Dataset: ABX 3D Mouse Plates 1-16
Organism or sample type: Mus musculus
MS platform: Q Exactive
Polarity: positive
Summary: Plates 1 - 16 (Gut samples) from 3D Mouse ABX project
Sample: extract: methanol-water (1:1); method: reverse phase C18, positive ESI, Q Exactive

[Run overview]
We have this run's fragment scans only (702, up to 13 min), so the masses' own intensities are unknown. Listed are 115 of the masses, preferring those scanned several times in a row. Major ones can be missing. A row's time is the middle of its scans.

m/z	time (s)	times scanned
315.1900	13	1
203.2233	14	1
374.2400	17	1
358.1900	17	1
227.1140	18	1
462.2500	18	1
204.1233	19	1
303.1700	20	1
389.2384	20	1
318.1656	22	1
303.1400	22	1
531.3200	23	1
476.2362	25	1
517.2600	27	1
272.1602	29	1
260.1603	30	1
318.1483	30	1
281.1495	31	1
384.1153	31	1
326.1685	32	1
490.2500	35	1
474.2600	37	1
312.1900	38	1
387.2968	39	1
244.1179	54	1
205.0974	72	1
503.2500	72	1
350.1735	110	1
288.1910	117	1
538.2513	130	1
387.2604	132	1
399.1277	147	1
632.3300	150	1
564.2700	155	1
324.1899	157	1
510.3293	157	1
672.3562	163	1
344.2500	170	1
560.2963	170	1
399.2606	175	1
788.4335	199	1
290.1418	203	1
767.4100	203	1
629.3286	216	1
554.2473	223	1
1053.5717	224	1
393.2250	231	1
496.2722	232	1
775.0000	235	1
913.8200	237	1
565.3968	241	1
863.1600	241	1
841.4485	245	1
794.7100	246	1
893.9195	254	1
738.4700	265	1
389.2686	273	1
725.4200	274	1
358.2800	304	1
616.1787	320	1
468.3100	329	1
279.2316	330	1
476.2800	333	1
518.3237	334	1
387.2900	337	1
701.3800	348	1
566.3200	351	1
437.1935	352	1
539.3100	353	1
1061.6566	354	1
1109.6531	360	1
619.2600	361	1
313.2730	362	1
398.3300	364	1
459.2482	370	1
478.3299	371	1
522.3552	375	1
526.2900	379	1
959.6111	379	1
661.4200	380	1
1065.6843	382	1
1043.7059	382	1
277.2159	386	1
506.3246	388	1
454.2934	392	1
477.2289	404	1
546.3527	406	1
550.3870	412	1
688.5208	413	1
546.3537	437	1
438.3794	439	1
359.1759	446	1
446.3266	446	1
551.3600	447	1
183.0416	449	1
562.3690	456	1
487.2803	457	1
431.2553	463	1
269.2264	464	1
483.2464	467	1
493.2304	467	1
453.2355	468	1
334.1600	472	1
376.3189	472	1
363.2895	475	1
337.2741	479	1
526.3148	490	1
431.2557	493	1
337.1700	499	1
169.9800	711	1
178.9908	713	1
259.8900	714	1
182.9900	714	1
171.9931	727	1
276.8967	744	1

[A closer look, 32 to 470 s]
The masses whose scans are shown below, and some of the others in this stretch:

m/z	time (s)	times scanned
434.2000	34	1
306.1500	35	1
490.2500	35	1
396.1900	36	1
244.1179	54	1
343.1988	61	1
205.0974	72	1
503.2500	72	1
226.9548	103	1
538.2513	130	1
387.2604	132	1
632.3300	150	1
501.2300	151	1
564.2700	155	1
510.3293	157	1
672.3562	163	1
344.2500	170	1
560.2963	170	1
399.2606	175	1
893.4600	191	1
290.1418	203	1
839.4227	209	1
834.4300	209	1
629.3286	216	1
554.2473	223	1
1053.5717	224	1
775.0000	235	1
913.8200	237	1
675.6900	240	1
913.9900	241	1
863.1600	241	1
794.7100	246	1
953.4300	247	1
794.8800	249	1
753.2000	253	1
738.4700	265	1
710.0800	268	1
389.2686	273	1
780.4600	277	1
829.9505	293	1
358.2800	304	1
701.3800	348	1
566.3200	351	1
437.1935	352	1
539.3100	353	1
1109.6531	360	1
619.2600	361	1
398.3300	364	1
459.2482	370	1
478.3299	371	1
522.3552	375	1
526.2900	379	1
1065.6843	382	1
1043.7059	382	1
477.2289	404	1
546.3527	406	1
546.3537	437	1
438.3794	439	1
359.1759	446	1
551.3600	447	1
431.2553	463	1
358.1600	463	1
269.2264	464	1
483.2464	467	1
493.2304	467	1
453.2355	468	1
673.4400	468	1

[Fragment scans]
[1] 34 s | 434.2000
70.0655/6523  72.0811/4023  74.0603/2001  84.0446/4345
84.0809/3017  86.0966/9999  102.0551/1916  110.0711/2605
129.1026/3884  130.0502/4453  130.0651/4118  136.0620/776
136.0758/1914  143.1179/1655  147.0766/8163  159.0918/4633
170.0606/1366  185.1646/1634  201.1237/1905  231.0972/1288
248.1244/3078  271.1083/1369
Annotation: Tentative composition C18H29N5NaO6+. This ion alone may not settle the call. Estimated probability 0.50.
Annotated peaks: m/z 70.0655 C4H8N+ | m/z 72.0811 C4H10N+ | m/z 74.0603 C3H8NO+ | m/z 84.0446 C4H6NO+ | m/z 84.0809 C5H10N+ | m/z 86.0966 C5H12N+ | m/z 102.0551 C4H8NO2+ | m/z 110.0711 C5H8N3+ | m/z 129.1026 C6H13N2O+ | m/z 130.0502 C5H8NO3+ | m/z 130.0651 C9H8N+ | m/z 136.0620 C5H6N5+ | m/z 136.0758 C8H10NO+ | m/z 143.1179 C7H15N2O+ | m/z 147.0766 C5H11N2O3+ | m/z 159.0918 C10H11N2+ | m/z 170.0606 C11H8NO+ | m/z 185.1646 C10H21N2O+ | m/z 201.1237 C9H17N2O3+ | m/z 231.0972 C9H15N2O5+ | m/z 248.1244 C9H18N3O5+ (C9H11N2NaO lost) | m/z 271.1083 C15H15N2O3+

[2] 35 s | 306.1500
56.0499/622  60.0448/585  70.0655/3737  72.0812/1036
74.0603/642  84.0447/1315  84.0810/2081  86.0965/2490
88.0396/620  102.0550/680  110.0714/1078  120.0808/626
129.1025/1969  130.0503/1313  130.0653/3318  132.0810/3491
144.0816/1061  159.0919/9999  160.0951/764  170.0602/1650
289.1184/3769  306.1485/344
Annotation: Fragments with one fitting formula: 159.0919 C10H11N2+, 132.0810 C9H10N+, 130.0653 C9H8N+, 130.0503 C5H8NO3+, 129.1025 C6H13N2O+, 120.0808 C8H10N+, 110.0714 C5H8N3+, 102.0550 C4H8NO2+, 88.0396 C3H6NO2+, 86.0965 C5H12N+, 84.0810 C5H10N+, 84.0447 C4H6NO+, 74.0603 C3H8NO+, 72.0812 C4H10N+, 70.0655 C4H8N+, 60.0448 C2H6NO+, 56.0499 C3H6N+. Commonly read as 159.0919 (tryptophan immonium), 130.0653 (indole methylene), 86.0965 (leucine or isoleucine immonium), though other structures fit.

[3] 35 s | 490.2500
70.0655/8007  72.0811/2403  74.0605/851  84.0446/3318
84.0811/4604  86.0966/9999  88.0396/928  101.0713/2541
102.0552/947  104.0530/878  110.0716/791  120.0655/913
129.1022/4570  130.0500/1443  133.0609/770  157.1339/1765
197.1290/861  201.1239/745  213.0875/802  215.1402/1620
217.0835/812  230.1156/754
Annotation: Tentative composition C20H36N5O9+. This scan alone may not settle the call. Estimated probability 0.62.
Annotated peaks: m/z 70.0655 C4H8N+ | m/z 72.0811 C4H10N+ | m/z 74.0605 C3H8NO+ | m/z 84.0446 C4H6NO+ | m/z 84.0811 C5H10N+ | m/z 86.0966 C5H12N+ | m/z 88.0396 C3H6NO2+ | m/z 101.0713 C4H9N2O+ | m/z 102.0552 C4H8NO2+ | m/z 110.0716 C5H8N3+ | m/z 120.0655 C4H10NO3+ | m/z 129.1022 C6H13N2O+ | m/z 130.0500 C5H8NO3+ | m/z 133.0609 C4H9N2O3+ | m/z 157.1339 C8H17N2O+ | m/z 197.1290 C10H17N2O2+ | m/z 201.1239 C9H17N2O3+ | m/z 213.0875 C9H13N2O4+ | m/z 215.1402 C10H19N2O3+

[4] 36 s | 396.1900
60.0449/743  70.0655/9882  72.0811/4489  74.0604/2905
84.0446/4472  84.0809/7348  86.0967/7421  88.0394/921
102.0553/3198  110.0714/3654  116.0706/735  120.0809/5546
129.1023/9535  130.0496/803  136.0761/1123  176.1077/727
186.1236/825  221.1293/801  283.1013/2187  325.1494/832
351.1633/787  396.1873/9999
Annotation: Fragments with one fitting formula: 136.0761 C8H10NO+, 130.0496 C5H8NO3+, 129.1023 C6H13N2O+, 120.0809 C8H10N+, 116.0706 C5H10NO2+, 110.0714 C5H8N3+, 102.0553 C4H8NO2+, 88.0394 C3H6NO2+, 86.0967 C5H12N+, 84.0809 C5H10N+, 84.0446 C4H6NO+, 74.0604 C3H8NO+, 72.0811 C4H10N+, 70.0655 C4H8N+, 60.0449 C2H6NO+. Commonly read as 120.0809 (phenylalanine immonium), 110.0714 (histidine immonium), 86.0967 (leucine or isoleucine immonium), though other structures fit.

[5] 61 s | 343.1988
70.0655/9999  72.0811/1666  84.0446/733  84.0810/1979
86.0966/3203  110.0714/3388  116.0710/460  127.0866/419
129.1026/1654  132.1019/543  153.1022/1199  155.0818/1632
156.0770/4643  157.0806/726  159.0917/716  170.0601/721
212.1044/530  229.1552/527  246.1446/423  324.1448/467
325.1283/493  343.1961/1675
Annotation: Ion C15H27N4O5+, likely [M+H]+ of C15H26N4O5; structure open. Estimated probability 0.92.
Annotated peaks: m/z 70.0655 C4H8N+ | m/z 72.0811 C4H10N+ | m/z 84.0446 C4H6NO+ | m/z 84.0810 C5H10N+ | m/z 86.0966 C5H12N+ | m/z 110.0714 C5H8N3+ | m/z 116.0710 C5H10NO2+ | m/z 127.0866 C6H11N2O+ | m/z 129.1026 C6H13N2O+ | m/z 132.1019 C6H14NO2+ | m/z 153.1022 C8H13N2O+ (C7H14N2O4 lost) | m/z 155.0818 C7H11N2O2+ (C8H16N2O3 lost) | m/z 156.0770 C6H10N3O2+ (C9H17NO3 lost) | m/z 159.0917 C10H11N2+ | m/z 170.0601 C11H8NO+ | m/z 229.1552 C11H21N2O3+ (C4H6N2O2 lost) | m/z 246.1446 C10H20N3O4+ (C5H7NO lost) | m/z 343.1961 C15H27N4O5+ (precursor)

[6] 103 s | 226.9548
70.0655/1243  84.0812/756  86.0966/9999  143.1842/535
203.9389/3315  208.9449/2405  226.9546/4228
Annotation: Losses from the precursor: H2O to 208.9449.

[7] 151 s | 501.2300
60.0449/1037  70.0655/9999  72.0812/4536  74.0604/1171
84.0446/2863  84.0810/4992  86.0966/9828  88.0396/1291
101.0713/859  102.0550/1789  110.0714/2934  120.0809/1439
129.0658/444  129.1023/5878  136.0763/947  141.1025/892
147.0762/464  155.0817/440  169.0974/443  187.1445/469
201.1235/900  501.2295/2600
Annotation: Tentative composition C23H34N4NaO7+. This ion alone may not settle the call. Estimated probability 0.69.
Annotated peaks: m/z 60.0449 C2H6NO+ | m/z 70.0655 C4H8N+ | m/z 72.0812 C4H10N+ | m/z 74.0604 C3H8NO+ | m/z 84.0446 C4H6NO+ | m/z 84.0810 C5H10N+ | m/z 86.0966 C5H12N+ | m/z 88.0396 C3H6NO2+ | m/z 101.0713 C4H9N2O+ | m/z 102.0550 C4H8NO2+ | m/z 110.0714 C5H8N3+ | m/z 120.0809 C8H10N+ | m/z 129.0658 C5H9N2O2+ | m/z 129.1023 C6H13N2O+ | m/z 136.0763 C8H10NO+ | m/z 141.1025 C7H13N2O+ | m/z 147.0762 C5H11N2O3+ | m/z 155.0817 C7H11N2O2+ | m/z 169.0974 C8H13N2O2+ | m/z 187.1445 C9H19N2O2+ | m/z 201.1235 C9H17N2O3+ | m/z 501.2295 C23H34N4NaO7+ (precursor)

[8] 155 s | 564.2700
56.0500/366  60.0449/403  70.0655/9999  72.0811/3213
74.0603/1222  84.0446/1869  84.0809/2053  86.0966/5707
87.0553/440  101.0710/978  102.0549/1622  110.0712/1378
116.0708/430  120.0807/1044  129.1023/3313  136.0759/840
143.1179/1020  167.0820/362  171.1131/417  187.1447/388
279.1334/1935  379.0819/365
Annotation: Fragments with one fitting formula: 143.1179 C7H15N2O+, 136.0759 C8H10NO+, 129.1023 C6H13N2O+, 120.0807 C8H10N+, 110.0712 C5H8N3+, 102.0549 C4H8NO2+, 101.0710 C4H9N2O+, 86.0966 C5H12N+, 84.0809 C5H10N+, 84.0446 C4H6NO+, 74.0603 C3H8NO+, 72.0811 C4H10N+, 70.0655 C4H8N+. Commonly read as 86.0966 (leucine or isoleucine immonium), 84.0809 (lysine or pipecolate immonium), 84.0446 (glutamate or glutamine fragment), though other structures fit. Formula candidates: C31H38N3O7+, score 0.19.

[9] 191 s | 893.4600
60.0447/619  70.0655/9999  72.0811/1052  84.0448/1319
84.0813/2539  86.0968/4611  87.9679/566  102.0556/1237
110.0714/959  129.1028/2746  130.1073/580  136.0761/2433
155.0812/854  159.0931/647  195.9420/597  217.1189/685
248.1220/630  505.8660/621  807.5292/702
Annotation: [M+H]+ of C44H61N9O11; a weak lead is CC(C)C(N)C(=O)NC(C(=O)NC(Cc1ccc(O)cc1)C(=O)N1CCCC1C(=O)NC(Cc1c[nH]c2ccccc12)C(=O)NC(C(=O)NC(CCC(N)=O)C(=O)O)C(C)O)C(C)C or something close to it. What was isolated is the M+1 isotope of that ion. Estimated probability 0.67.

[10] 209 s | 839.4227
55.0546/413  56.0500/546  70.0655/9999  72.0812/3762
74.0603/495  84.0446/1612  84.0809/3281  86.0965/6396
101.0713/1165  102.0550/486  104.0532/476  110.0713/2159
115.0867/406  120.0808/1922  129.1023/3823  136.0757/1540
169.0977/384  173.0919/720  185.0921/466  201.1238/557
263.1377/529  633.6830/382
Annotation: Fragments with one fitting formula: 173.0919 C7H13N2O3+, 136.0757 C8H10NO+, 129.1023 C6H13N2O+, 120.0808 C8H10N+, 110.0713 C5H8N3+, 101.0713 C4H9N2O+, 86.0965 C5H12N+, 84.0809 C5H10N+, 84.0446 C4H6NO+, 72.0812 C4H10N+, 70.0655 C4H8N+, 56.0500 C3H6N+. Commonly read as 136.0757 (tyrosine immonium), 120.0808 (phenylalanine immonium), 110.0713 (histidine immonium), though other structures fit.

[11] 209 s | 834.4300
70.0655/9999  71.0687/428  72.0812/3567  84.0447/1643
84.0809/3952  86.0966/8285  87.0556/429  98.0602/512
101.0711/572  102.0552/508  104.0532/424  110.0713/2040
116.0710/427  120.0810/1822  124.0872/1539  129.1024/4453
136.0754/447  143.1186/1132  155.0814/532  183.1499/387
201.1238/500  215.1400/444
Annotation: Fragments with one fitting formula: 155.0814 C7H11N2O2+, 143.1186 C7H15N2O+, 129.1024 C6H13N2O+, 124.0872 C6H10N3+, 120.0810 C8H10N+, 110.0713 C5H8N3+, 102.0552 C4H8NO2+, 101.0711 C4H9N2O+, 98.0602 C5H8NO+, 86.0966 C5H12N+, 84.0809 C5H10N+, 84.0447 C4H6NO+, 72.0812 C4H10N+, 70.0655 C4H8N+. Commonly read as 120.0810 (phenylalanine immonium), 110.0713 (histidine immonium), 86.0966 (leucine or isoleucine immonium), though other structures fit.

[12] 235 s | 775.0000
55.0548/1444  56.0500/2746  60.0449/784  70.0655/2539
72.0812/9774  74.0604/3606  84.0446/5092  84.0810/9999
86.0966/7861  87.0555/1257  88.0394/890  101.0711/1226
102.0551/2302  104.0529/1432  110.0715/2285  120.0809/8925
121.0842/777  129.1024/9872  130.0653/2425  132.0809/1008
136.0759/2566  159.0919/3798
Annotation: Fragments with one fitting formula: 159.0919 C10H11N2+, 136.0759 C8H10NO+, 132.0809 C9H10N+, 130.0653 C9H8N+, 129.1024 C6H13N2O+, 120.0809 C8H10N+, 110.0715 C5H8N3+, 102.0551 C4H8NO2+, 101.0711 C4H9N2O+, 88.0394 C3H6NO2+, 87.0555 C3H7N2O+, 86.0966 C5H12N+, 84.0810 C5H10N+, 84.0446 C4H6NO+, 74.0604 C3H8NO+, 72.0812 C4H10N+, 70.0655 C4H8N+, 60.0449 C2H6NO+, 56.0500 C3H6N+, 55.0548 C4H7+. Commonly read as 159.0919 (tryptophan immonium), 136.0759 (tyrosine immonium), 130.0653 (indole methylene), though other structures fit.

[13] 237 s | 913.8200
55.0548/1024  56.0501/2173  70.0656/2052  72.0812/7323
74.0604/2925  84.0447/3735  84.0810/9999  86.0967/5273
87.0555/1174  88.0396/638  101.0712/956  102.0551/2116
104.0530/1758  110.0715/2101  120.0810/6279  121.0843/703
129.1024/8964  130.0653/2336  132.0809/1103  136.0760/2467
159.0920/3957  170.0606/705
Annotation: Fragments with one fitting formula: 159.0920 C10H11N2+, 136.0760 C8H10NO+, 132.0809 C9H10N+, 130.0653 C9H8N+, 129.1024 C6H13N2O+, 120.0810 C8H10N+, 110.0715 C5H8N3+, 102.0551 C4H8NO2+, 101.0712 C4H9N2O+, 88.0396 C3H6NO2+, 87.0555 C3H7N2O+, 86.0967 C5H12N+, 84.0810 C5H10N+, 84.0447 C4H6NO+, 74.0604 C3H8NO+, 72.0812 C4H10N+, 70.0656 C4H8N+, 56.0501 C3H6N+, 55.0548 C4H7+. Commonly read as 159.0920 (tryptophan immonium), 136.0760 (tyrosine immonium), 130.0653 (indole methylene), though other structures fit.

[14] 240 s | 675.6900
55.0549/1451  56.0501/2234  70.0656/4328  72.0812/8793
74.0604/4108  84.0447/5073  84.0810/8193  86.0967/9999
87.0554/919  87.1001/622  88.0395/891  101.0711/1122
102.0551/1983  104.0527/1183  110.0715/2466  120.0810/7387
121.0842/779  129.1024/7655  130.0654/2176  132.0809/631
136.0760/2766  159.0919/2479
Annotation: Fragments with one fitting formula: 159.0919 C10H11N2+, 136.0760 C8H10NO+, 132.0809 C9H10N+, 130.0654 C9H8N+, 129.1024 C6H13N2O+, 120.0810 C8H10N+, 110.0715 C5H8N3+, 102.0551 C4H8NO2+, 101.0711 C4H9N2O+, 88.0395 C3H6NO2+, 87.0554 C3H7N2O+, 86.0967 C5H12N+, 84.0810 C5H10N+, 84.0447 C4H6NO+, 74.0604 C3H8NO+, 72.0812 C4H10N+, 70.0656 C4H8N+, 56.0501 C3H6N+, 55.0549 C4H7+. Commonly read as 159.0919 (tryptophan immonium), 136.0760 (tyrosine immonium), 130.0654 (indole methylene), though other structures fit.

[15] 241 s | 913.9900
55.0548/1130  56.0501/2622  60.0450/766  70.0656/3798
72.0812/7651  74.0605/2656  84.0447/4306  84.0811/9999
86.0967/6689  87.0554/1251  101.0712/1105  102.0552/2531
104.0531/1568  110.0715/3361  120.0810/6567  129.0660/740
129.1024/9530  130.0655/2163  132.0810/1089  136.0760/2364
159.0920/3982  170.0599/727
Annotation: Fragments with one fitting formula: 159.0920 C10H11N2+, 136.0760 C8H10NO+, 132.0810 C9H10N+, 130.0655 C9H8N+, 129.1024 C6H13N2O+, 129.0660 C5H9N2O2+, 120.0810 C8H10N+, 110.0715 C5H8N3+, 102.0552 C4H8NO2+, 101.0712 C4H9N2O+, 87.0554 C3H7N2O+, 86.0967 C5H12N+, 84.0811 C5H10N+, 84.0447 C4H6NO+, 74.0605 C3H8NO+, 72.0812 C4H10N+, 70.0656 C4H8N+, 60.0450 C2H6NO+, 56.0501 C3H6N+, 55.0548 C4H7+. Commonly read as 159.0920 (tryptophan immonium), 136.0760 (tyrosine immonium), 130.0655 (indole methylene), though other structures fit.

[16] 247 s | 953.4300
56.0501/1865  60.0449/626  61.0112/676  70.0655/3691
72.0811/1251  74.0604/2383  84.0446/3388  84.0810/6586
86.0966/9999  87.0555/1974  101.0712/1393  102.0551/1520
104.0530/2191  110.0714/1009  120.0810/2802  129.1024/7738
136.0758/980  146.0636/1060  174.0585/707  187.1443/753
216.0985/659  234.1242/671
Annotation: Fragments with one fitting formula: 136.0758 C8H10NO+, 129.1024 C6H13N2O+, 120.0810 C8H10N+, 110.0714 C5H8N3+, 102.0551 C4H8NO2+, 101.0712 C4H9N2O+, 87.0555 C3H7N2O+, 86.0966 C5H12N+, 84.0810 C5H10N+, 84.0446 C4H6NO+, 74.0604 C3H8NO+, 72.0811 C4H10N+, 70.0655 C4H8N+, 60.0449 C2H6NO+, 56.0501 C3H6N+. Commonly read as 120.0810 (phenylalanine immonium), 86.0966 (leucine or isoleucine immonium), 84.0810 (lysine or pipecolate immonium), though other structures fit.

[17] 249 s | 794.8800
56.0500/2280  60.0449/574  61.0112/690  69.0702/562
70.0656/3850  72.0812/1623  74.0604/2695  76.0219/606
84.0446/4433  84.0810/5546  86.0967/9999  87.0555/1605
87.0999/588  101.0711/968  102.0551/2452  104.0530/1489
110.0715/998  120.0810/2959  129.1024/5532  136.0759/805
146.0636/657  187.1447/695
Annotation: Fragments with one fitting formula: 136.0759 C8H10NO+, 129.1024 C6H13N2O+, 120.0810 C8H10N+, 110.0715 C5H8N3+, 102.0551 C4H8NO2+, 101.0711 C4H9N2O+, 87.0555 C3H7N2O+, 86.0967 C5H12N+, 84.0810 C5H10N+, 84.0446 C4H6NO+, 74.0604 C3H8NO+, 72.0812 C4H10N+, 70.0656 C4H8N+, 69.0702 C5H9+, 60.0449 C2H6NO+, 56.0500 C3H6N+. Commonly read as 120.0810 (phenylalanine immonium), 86.0967 (leucine or isoleucine immonium), 84.0810 (lysine or pipecolate immonium), though other structures fit.

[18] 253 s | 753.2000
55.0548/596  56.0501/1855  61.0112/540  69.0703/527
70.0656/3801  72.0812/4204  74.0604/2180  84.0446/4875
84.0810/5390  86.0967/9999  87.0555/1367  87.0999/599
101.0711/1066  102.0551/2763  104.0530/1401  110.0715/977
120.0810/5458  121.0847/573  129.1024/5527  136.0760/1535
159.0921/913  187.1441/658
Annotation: Fragments with one fitting formula: 159.0921 C10H11N2+, 136.0760 C8H10NO+, 129.1024 C6H13N2O+, 120.0810 C8H10N+, 110.0715 C5H8N3+, 102.0551 C4H8NO2+, 101.0711 C4H9N2O+, 87.0555 C3H7N2O+, 86.0967 C5H12N+, 84.0810 C5H10N+, 84.0446 C4H6NO+, 74.0604 C3H8NO+, 72.0812 C4H10N+, 70.0656 C4H8N+, 69.0703 C5H9+, 56.0501 C3H6N+, 55.0548 C4H7+. Commonly read as 136.0760 (tyrosine immonium), 120.0810 (phenylalanine immonium), 86.0967 (leucine or isoleucine immonium), though other structures fit. Formula candidates: C32H37N2O19+, score 0.16.

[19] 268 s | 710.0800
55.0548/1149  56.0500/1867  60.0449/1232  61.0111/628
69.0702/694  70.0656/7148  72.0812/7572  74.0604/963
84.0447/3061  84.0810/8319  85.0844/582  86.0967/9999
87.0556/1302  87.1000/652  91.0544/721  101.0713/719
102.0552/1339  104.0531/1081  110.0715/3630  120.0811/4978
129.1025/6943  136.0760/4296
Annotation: Fragments with one fitting formula: 136.0760 C8H10NO+, 129.1025 C6H13N2O+, 120.0811 C8H10N+, 110.0715 C5H8N3+, 102.0552 C4H8NO2+, 101.0713 C4H9N2O+, 91.0544 C7H7+, 87.0556 C3H7N2O+, 86.0967 C5H12N+, 84.0810 C5H10N+, 84.0447 C4H6NO+, 74.0604 C3H8NO+, 72.0812 C4H10N+, 70.0656 C4H8N+, 69.0702 C5H9+, 60.0449 C2H6NO+, 56.0500 C3H6N+, 55.0548 C4H7+. Commonly read as 136.0760 (tyrosine immonium), 120.0811 (phenylalanine immonium), 110.0715 (histidine immonium), though other structures fit.

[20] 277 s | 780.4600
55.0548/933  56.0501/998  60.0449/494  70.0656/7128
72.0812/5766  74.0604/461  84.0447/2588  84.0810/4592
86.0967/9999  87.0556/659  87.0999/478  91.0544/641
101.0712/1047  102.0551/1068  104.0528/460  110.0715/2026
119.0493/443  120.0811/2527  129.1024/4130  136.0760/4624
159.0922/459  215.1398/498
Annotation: Fragments with one fitting formula: 136.0760 C8H10NO+, 129.1024 C6H13N2O+, 120.0811 C8H10N+, 110.0715 C5H8N3+, 102.0551 C4H8NO2+, 101.0712 C4H9N2O+, 91.0544 C7H7+, 87.0556 C3H7N2O+, 86.0967 C5H12N+, 84.0810 C5H10N+, 84.0447 C4H6NO+, 72.0812 C4H10N+, 70.0656 C4H8N+, 56.0501 C3H6N+, 55.0548 C4H7+. Commonly read as 136.0760 (tyrosine immonium), 120.0811 (phenylalanine immonium), 110.0715 (histidine immonium), though other structures fit.

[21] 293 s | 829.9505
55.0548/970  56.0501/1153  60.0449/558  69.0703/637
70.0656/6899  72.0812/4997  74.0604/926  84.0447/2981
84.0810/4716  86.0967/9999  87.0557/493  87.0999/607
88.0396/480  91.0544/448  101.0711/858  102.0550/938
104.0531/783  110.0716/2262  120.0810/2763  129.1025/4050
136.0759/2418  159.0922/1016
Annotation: Fragments with one fitting formula: 159.0922 C10H11N2+, 136.0759 C8H10NO+, 129.1025 C6H13N2O+, 120.0810 C8H10N+, 110.0716 C5H8N3+, 102.0550 C4H8NO2+, 101.0711 C4H9N2O+, 86.0967 C5H12N+, 84.0810 C5H10N+, 84.0447 C4H6NO+, 74.0604 C3H8NO+, 72.0812 C4H10N+, 70.0656 C4H8N+, 69.0703 C5H9+, 60.0449 C2H6NO+, 56.0501 C3H6N+, 55.0548 C4H7+. Commonly read as 136.0759 (tyrosine immonium), 120.0810 (phenylalanine immonium), 110.0716 (histidine immonium), though other structures fit.

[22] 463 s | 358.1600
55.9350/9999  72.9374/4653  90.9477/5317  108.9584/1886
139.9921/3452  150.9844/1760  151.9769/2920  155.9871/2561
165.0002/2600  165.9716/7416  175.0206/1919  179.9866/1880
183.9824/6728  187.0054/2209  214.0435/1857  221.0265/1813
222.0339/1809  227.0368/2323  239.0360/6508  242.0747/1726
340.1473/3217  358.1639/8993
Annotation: Probably not a sample metabolite as such: iron adduct ion, FeC17H33NOCl+. Estimated probability 0.80.

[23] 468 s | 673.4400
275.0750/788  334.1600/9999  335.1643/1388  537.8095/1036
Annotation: Tentative composition C36H62N2NaO8+. Estimated probability 0.86.
Annotated peaks: m/z 275.0750 C9H16NaO8+ | m/z 334.1600 C25H20N+

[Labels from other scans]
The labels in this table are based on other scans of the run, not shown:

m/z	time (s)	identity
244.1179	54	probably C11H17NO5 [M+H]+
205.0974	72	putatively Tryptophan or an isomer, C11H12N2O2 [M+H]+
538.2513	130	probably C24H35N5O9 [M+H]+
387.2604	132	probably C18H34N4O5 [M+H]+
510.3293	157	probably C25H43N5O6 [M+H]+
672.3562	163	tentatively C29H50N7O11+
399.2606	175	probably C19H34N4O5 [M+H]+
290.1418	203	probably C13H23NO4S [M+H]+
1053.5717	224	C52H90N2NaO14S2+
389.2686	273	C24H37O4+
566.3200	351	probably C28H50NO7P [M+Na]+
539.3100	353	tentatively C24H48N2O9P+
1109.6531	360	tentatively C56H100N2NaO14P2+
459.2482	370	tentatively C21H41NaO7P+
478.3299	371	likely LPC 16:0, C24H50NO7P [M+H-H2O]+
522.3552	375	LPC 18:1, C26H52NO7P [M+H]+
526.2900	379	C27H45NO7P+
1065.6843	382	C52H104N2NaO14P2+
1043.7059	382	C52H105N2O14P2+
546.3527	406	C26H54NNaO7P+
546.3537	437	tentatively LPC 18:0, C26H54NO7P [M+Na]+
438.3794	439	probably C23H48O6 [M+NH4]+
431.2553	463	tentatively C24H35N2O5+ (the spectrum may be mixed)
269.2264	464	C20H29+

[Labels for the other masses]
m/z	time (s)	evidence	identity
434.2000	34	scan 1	tentatively C18H29N5NaO6+
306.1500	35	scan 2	no label
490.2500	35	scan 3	tentatively C20H36N5O9+
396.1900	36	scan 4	no label
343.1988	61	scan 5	probably C15H26N4O5 [M+H]+
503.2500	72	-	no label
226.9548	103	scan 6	no label
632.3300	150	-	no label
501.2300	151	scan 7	tentatively C23H34N4NaO7+
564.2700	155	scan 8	no label
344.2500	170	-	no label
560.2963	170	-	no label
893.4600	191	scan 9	perhaps an isotope peak of C44H62N9O11+
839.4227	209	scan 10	no label
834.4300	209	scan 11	no label
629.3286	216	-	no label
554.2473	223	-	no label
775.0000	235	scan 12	no label
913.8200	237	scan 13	no label
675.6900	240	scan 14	no label
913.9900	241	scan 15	no label
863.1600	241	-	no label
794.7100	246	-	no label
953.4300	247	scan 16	no label
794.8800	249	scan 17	no label
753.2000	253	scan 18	no label
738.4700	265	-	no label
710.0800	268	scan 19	no label
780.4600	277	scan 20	no label
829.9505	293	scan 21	no label
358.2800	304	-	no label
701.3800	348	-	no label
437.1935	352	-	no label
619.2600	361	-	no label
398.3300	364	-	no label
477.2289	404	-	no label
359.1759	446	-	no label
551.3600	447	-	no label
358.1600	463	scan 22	probably an iron adduct ion
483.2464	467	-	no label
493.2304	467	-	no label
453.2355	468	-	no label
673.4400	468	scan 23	tentatively C36H62N2NaO8+